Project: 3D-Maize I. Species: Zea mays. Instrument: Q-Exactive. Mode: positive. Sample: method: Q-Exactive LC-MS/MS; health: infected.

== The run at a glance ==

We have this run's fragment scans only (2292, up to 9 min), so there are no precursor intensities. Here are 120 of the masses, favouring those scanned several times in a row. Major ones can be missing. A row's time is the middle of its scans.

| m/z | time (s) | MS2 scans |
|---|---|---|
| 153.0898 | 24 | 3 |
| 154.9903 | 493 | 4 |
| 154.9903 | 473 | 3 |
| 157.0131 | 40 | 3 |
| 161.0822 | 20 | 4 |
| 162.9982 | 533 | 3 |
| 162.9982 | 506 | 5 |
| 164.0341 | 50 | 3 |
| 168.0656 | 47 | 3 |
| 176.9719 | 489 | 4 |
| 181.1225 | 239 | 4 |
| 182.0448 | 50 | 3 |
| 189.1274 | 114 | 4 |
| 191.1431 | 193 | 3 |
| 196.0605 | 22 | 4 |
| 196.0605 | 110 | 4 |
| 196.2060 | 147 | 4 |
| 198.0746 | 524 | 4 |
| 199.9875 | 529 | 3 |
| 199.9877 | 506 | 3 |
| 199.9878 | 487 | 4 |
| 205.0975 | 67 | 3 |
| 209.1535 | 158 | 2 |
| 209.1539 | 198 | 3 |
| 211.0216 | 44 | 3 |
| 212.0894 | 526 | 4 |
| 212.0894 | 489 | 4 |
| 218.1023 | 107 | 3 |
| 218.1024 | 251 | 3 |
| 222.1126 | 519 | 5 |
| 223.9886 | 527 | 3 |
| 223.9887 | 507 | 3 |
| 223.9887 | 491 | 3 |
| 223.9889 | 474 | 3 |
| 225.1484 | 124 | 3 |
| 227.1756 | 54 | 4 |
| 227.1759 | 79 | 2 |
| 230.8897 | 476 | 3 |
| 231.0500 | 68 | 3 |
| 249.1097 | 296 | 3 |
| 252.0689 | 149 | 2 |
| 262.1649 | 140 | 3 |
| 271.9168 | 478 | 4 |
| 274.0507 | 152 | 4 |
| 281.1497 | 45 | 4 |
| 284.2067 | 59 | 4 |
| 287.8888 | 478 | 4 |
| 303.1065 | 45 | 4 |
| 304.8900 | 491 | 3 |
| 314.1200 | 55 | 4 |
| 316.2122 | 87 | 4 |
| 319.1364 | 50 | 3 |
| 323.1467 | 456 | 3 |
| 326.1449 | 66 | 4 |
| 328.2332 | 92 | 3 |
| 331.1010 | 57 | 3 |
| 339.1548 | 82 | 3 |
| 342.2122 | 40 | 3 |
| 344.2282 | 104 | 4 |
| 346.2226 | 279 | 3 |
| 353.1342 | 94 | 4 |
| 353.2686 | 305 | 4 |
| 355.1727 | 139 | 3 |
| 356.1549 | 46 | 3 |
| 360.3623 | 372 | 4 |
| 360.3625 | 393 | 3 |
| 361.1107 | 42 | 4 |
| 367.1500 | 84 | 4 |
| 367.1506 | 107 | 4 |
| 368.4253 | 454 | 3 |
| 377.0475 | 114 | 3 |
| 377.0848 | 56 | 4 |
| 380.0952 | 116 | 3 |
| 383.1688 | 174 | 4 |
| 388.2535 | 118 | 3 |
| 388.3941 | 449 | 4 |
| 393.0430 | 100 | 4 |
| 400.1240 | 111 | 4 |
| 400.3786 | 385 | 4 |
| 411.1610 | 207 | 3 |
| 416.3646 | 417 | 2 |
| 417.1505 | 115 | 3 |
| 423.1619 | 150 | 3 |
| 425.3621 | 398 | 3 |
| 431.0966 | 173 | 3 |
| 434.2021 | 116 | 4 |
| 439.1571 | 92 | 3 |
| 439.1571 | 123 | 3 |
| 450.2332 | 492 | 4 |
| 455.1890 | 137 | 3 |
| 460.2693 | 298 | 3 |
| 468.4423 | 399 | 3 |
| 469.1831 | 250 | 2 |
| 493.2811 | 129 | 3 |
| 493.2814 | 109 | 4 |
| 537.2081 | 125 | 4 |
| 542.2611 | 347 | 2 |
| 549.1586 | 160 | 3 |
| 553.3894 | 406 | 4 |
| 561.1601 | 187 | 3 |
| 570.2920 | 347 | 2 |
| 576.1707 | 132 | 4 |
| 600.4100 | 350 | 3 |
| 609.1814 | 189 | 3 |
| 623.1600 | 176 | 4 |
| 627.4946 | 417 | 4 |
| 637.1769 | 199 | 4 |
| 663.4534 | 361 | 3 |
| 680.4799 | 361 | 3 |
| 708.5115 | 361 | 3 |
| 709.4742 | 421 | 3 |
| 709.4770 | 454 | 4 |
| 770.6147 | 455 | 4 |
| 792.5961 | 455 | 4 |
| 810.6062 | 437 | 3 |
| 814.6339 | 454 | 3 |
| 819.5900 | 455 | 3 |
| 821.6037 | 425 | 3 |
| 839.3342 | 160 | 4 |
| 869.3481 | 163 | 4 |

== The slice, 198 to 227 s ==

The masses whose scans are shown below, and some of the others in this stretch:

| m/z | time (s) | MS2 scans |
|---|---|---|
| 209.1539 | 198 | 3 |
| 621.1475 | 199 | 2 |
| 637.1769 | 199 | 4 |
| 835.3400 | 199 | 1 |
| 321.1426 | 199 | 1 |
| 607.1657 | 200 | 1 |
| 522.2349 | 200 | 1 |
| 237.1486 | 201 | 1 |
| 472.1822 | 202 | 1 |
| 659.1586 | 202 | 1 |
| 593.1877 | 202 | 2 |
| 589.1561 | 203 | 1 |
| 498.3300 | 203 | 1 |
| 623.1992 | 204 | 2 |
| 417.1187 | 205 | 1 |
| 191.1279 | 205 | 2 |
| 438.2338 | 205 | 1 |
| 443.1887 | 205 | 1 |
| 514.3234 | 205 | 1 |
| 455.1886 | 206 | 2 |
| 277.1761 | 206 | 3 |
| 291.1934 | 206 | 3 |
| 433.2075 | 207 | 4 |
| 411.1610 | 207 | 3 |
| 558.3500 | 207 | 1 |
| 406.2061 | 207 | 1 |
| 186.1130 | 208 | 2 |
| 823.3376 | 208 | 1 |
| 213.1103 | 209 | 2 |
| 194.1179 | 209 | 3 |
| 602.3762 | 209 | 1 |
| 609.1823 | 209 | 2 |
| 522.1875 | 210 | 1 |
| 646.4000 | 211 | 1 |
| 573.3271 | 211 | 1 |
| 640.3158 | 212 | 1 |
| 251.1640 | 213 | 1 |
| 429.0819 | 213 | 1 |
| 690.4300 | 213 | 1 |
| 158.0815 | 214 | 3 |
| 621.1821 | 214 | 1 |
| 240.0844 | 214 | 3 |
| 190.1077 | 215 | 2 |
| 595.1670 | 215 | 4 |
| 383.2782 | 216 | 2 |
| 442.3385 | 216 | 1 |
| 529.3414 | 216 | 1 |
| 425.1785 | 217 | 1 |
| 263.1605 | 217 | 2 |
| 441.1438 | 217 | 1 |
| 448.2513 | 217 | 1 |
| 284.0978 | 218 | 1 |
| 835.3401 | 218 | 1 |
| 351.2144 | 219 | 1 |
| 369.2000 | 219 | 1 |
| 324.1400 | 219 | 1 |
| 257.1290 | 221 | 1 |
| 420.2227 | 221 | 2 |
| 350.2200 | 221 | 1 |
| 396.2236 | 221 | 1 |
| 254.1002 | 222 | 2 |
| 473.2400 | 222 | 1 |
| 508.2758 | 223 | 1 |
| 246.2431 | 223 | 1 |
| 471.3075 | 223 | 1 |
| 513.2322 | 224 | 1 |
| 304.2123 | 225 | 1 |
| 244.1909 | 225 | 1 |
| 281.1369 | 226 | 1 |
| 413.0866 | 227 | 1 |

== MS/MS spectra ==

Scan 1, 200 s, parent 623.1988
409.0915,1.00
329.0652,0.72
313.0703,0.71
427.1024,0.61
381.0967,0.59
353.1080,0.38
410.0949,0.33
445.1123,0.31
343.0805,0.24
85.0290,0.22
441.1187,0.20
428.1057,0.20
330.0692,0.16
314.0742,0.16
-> Likely formula C29H34O15 ([M+H]+, ion C29H35O15+). Confidence 0.77.

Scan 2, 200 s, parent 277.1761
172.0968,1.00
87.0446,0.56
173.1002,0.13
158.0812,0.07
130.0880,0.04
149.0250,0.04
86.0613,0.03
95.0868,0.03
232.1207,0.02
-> Ion formula probably C12H25N2O5+. Confidence 0.90.

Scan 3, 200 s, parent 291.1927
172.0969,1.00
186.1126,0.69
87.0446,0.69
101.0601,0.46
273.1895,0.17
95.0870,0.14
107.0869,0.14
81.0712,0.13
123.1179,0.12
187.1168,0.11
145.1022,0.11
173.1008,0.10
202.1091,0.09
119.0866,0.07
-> Ion formula probably C18H27O3+.

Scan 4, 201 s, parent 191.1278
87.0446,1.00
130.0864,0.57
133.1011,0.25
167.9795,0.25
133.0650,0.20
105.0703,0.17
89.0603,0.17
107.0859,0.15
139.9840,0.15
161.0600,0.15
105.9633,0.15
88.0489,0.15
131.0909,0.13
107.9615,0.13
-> Likely formula C9H18O4 ([M+H]+, ion C9H19O4+). Some main peaks are unassigned, so the spectrum may be mixed.

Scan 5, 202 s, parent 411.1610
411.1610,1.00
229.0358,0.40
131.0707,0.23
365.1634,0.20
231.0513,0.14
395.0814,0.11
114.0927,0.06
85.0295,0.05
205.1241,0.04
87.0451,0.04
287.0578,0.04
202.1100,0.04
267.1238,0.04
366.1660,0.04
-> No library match. Formula: undetermined. Fragments with one fitting formula: 131.0707 C6H11O3+.

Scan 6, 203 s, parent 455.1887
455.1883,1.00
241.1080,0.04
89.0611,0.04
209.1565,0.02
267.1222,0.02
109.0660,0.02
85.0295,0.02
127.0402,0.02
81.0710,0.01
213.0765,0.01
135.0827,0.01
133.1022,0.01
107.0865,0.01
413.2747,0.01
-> Ion formula C20H32NaO10+; adduct and structure open. This ion alone may not settle the call.

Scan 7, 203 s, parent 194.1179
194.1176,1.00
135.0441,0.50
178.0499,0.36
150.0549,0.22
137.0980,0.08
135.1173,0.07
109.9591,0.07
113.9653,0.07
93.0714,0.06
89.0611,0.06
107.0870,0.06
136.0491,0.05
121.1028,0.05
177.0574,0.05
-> Ion formula C11H16NO2+; adduct and structure open. This scan alone may not settle the call.

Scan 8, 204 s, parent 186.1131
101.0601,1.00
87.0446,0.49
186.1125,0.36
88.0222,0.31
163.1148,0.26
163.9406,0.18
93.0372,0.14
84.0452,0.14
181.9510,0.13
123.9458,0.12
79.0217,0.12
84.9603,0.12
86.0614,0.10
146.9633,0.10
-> Ion formula probably C9H16NO3+. Confidence 0.78.

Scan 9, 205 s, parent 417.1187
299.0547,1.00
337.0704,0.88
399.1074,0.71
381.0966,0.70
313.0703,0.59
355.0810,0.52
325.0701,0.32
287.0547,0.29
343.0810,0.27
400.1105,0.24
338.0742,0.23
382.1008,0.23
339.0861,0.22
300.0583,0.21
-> Tentatively CC1OC(c2c(O)cc(O)c3c(=O)cc(-c4ccc(O)c(O)c4)oc23)CC(O)C1O or a related isomer (C21H20O9, [M+H]+). Confidence 0.51. Likely class: Flavonoids.
Chance of each structure for C21H20O9 [M+H]+: 0.13 CC1OC(c2c(O)cc(O)c3c(=O)cc(-c4ccc(O)c(O)c4)oc23)CC(O)C1O | 0.04 CC1OC(c2c(O)cc3oc(-c4ccc(O)c(O)c4)cc(=O)c3c2O)CC(O)C1O | 0.83 not listed

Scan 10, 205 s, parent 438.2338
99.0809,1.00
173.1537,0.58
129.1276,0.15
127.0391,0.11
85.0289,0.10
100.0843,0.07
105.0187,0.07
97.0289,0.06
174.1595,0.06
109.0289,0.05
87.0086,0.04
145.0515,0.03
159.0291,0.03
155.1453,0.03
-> Likely formula C19H32O10 ([M+NH4]+, ion C19H36NO10+). Confidence 0.97.

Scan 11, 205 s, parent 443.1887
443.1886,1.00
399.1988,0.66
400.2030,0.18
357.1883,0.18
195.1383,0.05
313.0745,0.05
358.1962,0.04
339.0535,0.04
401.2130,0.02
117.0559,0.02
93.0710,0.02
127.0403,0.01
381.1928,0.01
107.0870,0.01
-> Elutes with scan 10, and the two masses fit one molecule, C19H32O10, as [M+NH4]+ there and [M+Na]+ here. So this ion is probably C19H32NaO10+.

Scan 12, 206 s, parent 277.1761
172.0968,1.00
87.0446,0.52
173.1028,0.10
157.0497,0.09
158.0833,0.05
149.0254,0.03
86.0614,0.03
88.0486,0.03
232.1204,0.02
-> Ion formula probably C12H25N2O5+. Confidence 0.90.

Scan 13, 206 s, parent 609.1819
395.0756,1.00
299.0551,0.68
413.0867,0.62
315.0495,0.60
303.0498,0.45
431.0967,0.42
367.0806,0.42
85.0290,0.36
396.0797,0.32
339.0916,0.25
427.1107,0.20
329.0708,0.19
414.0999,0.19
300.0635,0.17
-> Ion formula C28H33O15+; adduct and structure open. Confidence 0.99. Likely class: Flavonoids.

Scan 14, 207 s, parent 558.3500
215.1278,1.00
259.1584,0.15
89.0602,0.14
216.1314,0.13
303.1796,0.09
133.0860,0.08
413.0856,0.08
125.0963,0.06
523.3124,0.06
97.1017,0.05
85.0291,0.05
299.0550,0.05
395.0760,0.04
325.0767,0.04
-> Likely formula C25H48O12 ([M+NH4]+, ion C25H52NO12+). Confidence 0.97.
Chance of each structure for C25H48O12 [M+NH4]+: 0.13 O=C(O)CCCCCCCC(=O)OCCOCCOCCOCCOCCOCCOCCOCCO (in silico) | 0.09 O=C(CCCCCCCC(=O)OCCOCCOCCOCCO)OCCOCCOCCOCCO (in silico) | 0.78 not listed

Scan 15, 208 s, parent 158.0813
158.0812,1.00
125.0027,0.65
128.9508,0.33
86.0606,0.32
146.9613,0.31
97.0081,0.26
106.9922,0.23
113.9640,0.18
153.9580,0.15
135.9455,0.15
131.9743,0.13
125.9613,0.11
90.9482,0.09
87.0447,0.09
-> Ion formula C7H12NO3+; adduct and structure open. This ion alone may not settle the call. Some main peaks are unassigned, so the spectrum may be mixed.

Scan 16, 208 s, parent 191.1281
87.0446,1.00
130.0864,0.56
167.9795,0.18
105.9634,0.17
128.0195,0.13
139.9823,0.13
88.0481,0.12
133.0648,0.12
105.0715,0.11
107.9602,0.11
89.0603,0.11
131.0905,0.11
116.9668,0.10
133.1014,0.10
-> Likely formula C9H18O4 ([M+H]+, ion C9H19O4+). Some main peaks are unassigned, so the spectrum may be mixed.

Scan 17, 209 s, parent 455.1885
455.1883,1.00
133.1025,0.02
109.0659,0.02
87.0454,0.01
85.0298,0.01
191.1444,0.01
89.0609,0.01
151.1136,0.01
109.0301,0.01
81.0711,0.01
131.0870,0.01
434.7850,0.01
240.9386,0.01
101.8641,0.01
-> Ion formula C20H32NaO10+; adduct and structure open. This ion alone may not settle the call.

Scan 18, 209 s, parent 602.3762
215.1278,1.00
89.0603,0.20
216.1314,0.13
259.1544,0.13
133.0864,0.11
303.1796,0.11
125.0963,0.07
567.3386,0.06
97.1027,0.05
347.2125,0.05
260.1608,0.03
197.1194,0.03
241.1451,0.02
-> Likely formula C27H52O13 ([M+NH4]+, ion C27H56NO13+). Confidence 0.98.
Chance of each structure for C27H52O13 [M+NH4]+: 0.15 O=C(O)CCCCCCCC(=O)OCCOCCOCCOCCOCCOCCOCCOCCOCCO (in silico) | 0.07 O=C(CCCCCCCC(=O)OCCOCCOCCOCCOCCO)OCCOCCOCCOCCO (in silico) | 0.78 not listed

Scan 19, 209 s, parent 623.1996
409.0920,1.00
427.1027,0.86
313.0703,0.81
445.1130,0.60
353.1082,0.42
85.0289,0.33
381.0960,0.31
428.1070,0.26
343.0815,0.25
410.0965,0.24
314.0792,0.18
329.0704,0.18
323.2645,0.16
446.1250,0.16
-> Likely formula C29H34O15 ([M+H]+, ion C29H35O15+). Confidence 0.76.

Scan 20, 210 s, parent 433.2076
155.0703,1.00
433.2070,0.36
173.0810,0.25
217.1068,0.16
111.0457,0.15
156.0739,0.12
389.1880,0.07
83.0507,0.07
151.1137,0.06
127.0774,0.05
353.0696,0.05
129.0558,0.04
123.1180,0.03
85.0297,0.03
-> Ion formula probably C20H33O10+. This ion alone may not settle the call. Confidence 0.62.

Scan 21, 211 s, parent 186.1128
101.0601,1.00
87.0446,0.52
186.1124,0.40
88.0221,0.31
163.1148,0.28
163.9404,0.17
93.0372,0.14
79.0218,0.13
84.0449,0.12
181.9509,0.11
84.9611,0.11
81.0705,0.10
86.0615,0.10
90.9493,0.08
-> Ion formula probably C9H16NO3+. Confidence 0.78.

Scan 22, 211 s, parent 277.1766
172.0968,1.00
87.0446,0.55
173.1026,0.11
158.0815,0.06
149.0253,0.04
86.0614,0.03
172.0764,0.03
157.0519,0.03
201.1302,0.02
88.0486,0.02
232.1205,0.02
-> Ion formula probably C12H25N2O5+. Confidence 0.90.

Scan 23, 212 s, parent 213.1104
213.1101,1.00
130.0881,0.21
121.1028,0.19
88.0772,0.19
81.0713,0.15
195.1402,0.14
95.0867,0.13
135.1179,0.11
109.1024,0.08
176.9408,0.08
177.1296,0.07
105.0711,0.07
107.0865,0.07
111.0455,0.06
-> Comes out with scan 4, and the two masses fit one molecule, C9H18O4, as [M+H]+ there and [M+Na]+ here. From this scan alone: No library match. Formula: undetermined.

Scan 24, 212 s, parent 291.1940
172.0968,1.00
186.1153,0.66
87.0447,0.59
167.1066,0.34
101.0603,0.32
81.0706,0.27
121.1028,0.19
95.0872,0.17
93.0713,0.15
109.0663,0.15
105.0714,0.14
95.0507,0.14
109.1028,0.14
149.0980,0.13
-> Ion formula probably C18H27O3+. This scan alone may not settle the call. Some main peaks are unassigned, so the spectrum may be mixed.

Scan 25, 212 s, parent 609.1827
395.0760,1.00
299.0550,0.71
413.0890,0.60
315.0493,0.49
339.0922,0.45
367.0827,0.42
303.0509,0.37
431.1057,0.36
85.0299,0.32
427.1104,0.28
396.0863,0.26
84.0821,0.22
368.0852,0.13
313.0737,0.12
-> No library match. Formula: undetermined.

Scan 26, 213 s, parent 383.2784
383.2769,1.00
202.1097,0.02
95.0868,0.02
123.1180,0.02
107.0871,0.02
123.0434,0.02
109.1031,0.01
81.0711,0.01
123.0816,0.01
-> Ion formula probably C20H40NaO5+. This ion alone may not settle the call.

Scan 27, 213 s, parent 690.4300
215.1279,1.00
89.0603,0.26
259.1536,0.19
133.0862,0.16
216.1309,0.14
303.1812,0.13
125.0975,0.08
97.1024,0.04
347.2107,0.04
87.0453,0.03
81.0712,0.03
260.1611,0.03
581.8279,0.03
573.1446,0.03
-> Likely formula C31H60O15 ([M+NH4]+, ion C31H64NO15+). Confidence 0.96.
Chance of each structure for C31H60O15 [M+NH4]+: 0.20 O=C(O)CCCCCCCC(=O)OCCOCCOCCOCCOCCOCCOCCOCCOCCOCCOCCO (in silico) | 0.80 not listed

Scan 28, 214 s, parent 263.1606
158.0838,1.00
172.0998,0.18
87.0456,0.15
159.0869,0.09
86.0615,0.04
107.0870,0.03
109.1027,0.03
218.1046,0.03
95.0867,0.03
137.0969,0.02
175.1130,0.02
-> Ion formula probably C11H23N2O5+. This scan alone may not settle the call. Confidence 0.78.

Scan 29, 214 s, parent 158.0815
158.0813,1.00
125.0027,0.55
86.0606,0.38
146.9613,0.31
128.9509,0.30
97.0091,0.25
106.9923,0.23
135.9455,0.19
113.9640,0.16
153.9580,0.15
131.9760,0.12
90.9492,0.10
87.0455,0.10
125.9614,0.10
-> Ion formula C7H12NO3+; adduct and structure open. This ion alone may not settle the call. Some main peaks are unassigned, so the spectrum may be mixed.

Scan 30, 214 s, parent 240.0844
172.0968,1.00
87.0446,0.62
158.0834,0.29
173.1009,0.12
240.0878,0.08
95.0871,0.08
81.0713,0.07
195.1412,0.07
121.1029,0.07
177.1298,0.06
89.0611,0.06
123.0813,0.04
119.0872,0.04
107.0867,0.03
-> Likely formula C9H15NO5 ([M+Na]+, ion C9H15NNaO5+). Confidence 0.92. Likely class: Carboxylic acids and derivatives. This ion alone may not settle the call.

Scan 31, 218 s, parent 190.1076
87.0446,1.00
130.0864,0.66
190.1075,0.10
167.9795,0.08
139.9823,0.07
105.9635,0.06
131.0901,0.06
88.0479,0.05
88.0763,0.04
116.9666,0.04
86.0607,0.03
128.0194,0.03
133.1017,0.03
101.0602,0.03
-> Ion formula C8H16NO4+; adduct and structure open. Confidence 1.00. Likely class: Carboxylic acids and derivatives.

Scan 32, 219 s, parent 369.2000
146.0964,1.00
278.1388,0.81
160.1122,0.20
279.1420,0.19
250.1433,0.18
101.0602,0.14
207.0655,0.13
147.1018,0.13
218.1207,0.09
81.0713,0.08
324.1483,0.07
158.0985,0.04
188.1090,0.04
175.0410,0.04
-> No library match. Formula: undetermined. Fragments with one fitting formula: 160.1122 C11H14N+, 146.0964 C10H12N+, 101.0602 C5H9O2+.

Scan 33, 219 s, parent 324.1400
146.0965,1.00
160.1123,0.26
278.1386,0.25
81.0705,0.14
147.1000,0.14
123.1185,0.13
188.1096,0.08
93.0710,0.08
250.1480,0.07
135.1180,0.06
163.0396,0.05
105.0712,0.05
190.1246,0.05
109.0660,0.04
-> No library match. Formula: undetermined. Fragments with one fitting formula: 160.1123 C11H14N+, 146.0965 C10H12N+, 81.0705 C6H9+.

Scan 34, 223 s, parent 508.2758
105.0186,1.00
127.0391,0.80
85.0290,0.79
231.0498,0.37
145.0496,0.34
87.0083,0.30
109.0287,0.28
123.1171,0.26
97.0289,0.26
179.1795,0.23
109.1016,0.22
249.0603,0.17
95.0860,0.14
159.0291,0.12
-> Likely formula C23H38O11 ([M+NH4]+, ion C23H42NO11+). Confidence 0.90.

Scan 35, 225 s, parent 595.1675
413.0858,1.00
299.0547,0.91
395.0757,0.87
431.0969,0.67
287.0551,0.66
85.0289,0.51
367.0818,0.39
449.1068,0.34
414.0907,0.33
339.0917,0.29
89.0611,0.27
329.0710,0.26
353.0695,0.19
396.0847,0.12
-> Ion formula C27H31O15+; adduct and structure open. Confidence 1.00.

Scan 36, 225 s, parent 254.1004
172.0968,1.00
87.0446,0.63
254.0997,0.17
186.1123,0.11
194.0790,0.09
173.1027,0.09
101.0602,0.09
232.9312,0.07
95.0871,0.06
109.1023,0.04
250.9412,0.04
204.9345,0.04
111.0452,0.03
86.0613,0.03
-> Likely formula C10H17NO5 ([M+Na]+, ion C10H17NNaO5+). Confidence 0.90. Likely class: Carboxylic acids and derivatives. This ion alone may not settle the call.

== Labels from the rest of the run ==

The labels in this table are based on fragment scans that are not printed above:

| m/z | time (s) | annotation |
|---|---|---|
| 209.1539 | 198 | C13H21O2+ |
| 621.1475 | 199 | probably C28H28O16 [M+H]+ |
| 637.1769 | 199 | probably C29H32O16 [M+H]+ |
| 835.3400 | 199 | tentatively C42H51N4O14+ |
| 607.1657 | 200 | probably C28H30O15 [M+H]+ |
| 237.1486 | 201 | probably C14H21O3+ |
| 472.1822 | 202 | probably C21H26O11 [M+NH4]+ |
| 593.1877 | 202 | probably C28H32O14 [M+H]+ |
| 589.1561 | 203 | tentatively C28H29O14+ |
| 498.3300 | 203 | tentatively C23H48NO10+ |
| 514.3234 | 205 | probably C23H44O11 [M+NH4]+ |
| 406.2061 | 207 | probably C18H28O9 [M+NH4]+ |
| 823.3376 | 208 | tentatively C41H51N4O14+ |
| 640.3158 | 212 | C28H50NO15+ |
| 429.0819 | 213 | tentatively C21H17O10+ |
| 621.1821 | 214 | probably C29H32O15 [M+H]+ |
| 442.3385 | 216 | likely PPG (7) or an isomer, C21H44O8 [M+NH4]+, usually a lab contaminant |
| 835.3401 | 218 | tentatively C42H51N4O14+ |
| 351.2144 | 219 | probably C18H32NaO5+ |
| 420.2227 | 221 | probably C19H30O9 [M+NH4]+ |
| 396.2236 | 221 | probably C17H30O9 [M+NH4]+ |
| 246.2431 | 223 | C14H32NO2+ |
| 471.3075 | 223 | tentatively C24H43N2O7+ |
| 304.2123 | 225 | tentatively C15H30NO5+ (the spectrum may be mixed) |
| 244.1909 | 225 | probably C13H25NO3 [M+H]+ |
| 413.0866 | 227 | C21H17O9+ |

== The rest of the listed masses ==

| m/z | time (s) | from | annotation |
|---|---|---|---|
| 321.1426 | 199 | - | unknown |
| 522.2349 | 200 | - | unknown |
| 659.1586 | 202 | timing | probably [M+Na]+ of the molecule that gives 637.1769 (C29H32O16) |
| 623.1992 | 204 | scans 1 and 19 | probably C29H34O15 [M+H]+ |
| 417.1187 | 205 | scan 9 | tentatively CC1OC(c2c(O)cc(O)c3c(=O)cc(-c4ccc(O)c(O)c4)oc23)CC(O)C1O or an isomer, C21H20O9 [M+H]+ |
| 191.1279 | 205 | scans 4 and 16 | probably C9H18O4 [M+H]+ (the spectrum may be mixed) |
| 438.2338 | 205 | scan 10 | probably C19H32O10 [M+NH4]+ |
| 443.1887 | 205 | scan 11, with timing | probably [M+Na]+ of the molecule that gives 438.2338 (C19H32O10) |
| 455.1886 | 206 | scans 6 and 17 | probably C20H32NaO10+ |
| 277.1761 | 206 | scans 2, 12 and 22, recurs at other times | tentatively C12H25N2O5+ (perhaps background, or a peak's tail) |
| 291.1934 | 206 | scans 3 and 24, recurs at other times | tentatively C18H27O3+ (perhaps background, or a peak's tail) |
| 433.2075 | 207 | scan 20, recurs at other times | tentatively C20H33O10+ (perhaps background, or a peak's tail) |
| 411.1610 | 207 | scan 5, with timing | probably [M+Na]+ of the molecule that gives 406.2061 (C18H28O9) |
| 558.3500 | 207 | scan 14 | probably C25H48O12 [M+NH4]+ |
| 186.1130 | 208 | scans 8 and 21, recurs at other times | tentatively C9H16NO3+ (perhaps background, or a peak's tail) |
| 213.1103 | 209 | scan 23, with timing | probably [M+Na]+ of the molecule that gives 191.1279 (C9H18O4) |
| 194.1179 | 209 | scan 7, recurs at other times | probably C11H16NO2+ (perhaps background, or a peak's tail) |
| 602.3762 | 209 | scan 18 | probably C27H52O13 [M+NH4]+ |
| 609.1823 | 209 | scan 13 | C28H33O15+ |
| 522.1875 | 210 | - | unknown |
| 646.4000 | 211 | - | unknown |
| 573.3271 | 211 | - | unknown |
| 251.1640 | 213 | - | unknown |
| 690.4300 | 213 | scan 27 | probably C31H60O15 [M+NH4]+ |
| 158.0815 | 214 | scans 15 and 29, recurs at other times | probably C7H12NO3+ (the spectrum may be mixed) (perhaps background, or a peak's tail) |
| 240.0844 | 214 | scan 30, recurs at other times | probably C9H15NO5 [M+Na]+ (perhaps background, or a peak's tail) |
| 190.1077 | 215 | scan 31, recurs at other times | C8H16NO4+ (perhaps background, or a peak's tail) |
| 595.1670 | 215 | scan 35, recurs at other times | C27H31O15+ (perhaps background, or a peak's tail) |
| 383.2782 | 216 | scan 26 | tentatively C20H40NaO5+ |
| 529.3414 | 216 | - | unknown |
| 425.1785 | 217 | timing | probably [M+Na]+ of the molecule that gives 420.2227 (C19H30O9) |
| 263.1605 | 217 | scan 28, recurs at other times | tentatively C11H23N2O5+ (perhaps background, or a peak's tail) |
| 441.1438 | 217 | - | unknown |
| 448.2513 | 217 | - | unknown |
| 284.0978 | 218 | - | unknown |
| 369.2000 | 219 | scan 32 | unknown |
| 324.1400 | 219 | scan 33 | unknown |
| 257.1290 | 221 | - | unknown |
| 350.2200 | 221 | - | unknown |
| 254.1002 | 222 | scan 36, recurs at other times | probably C10H17NO5 [M+Na]+ (perhaps background, or a peak's tail) |
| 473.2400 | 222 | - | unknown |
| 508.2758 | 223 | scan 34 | probably C23H38O11 [M+NH4]+ |
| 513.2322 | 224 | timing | probably [M+Na]+ of the molecule that gives 508.2758 (C23H38O11) |
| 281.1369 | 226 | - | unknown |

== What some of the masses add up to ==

- At 199 s, 2 masses probably come from one molecule, C29H32O16: 637.1769 [M+H]+ and 659.1586 [M+Na]+.
- At 205 s, 2 masses probably come from one molecule, C9H18O4: 191.1279 [M+H]+ and 213.1103 [M+Na]+.
- At 205 s, 2 masses probably come from one molecule, C19H32O10: 438.2338 [M+NH4]+ and 443.1887 [M+Na]+.
- At 207 s, 2 masses probably come from one molecule, C18H28O9: 406.2061 [M+NH4]+ and 411.1610 [M+Na]+.
- At 221 s, 2 masses probably come from one molecule, C19H30O9: 420.2227 [M+NH4]+ and 425.1785 [M+Na]+.
- At 223 s, 2 masses probably come from one molecule, C23H38O11: 508.2758 [M+NH4]+ and 513.2322 [M+Na]+.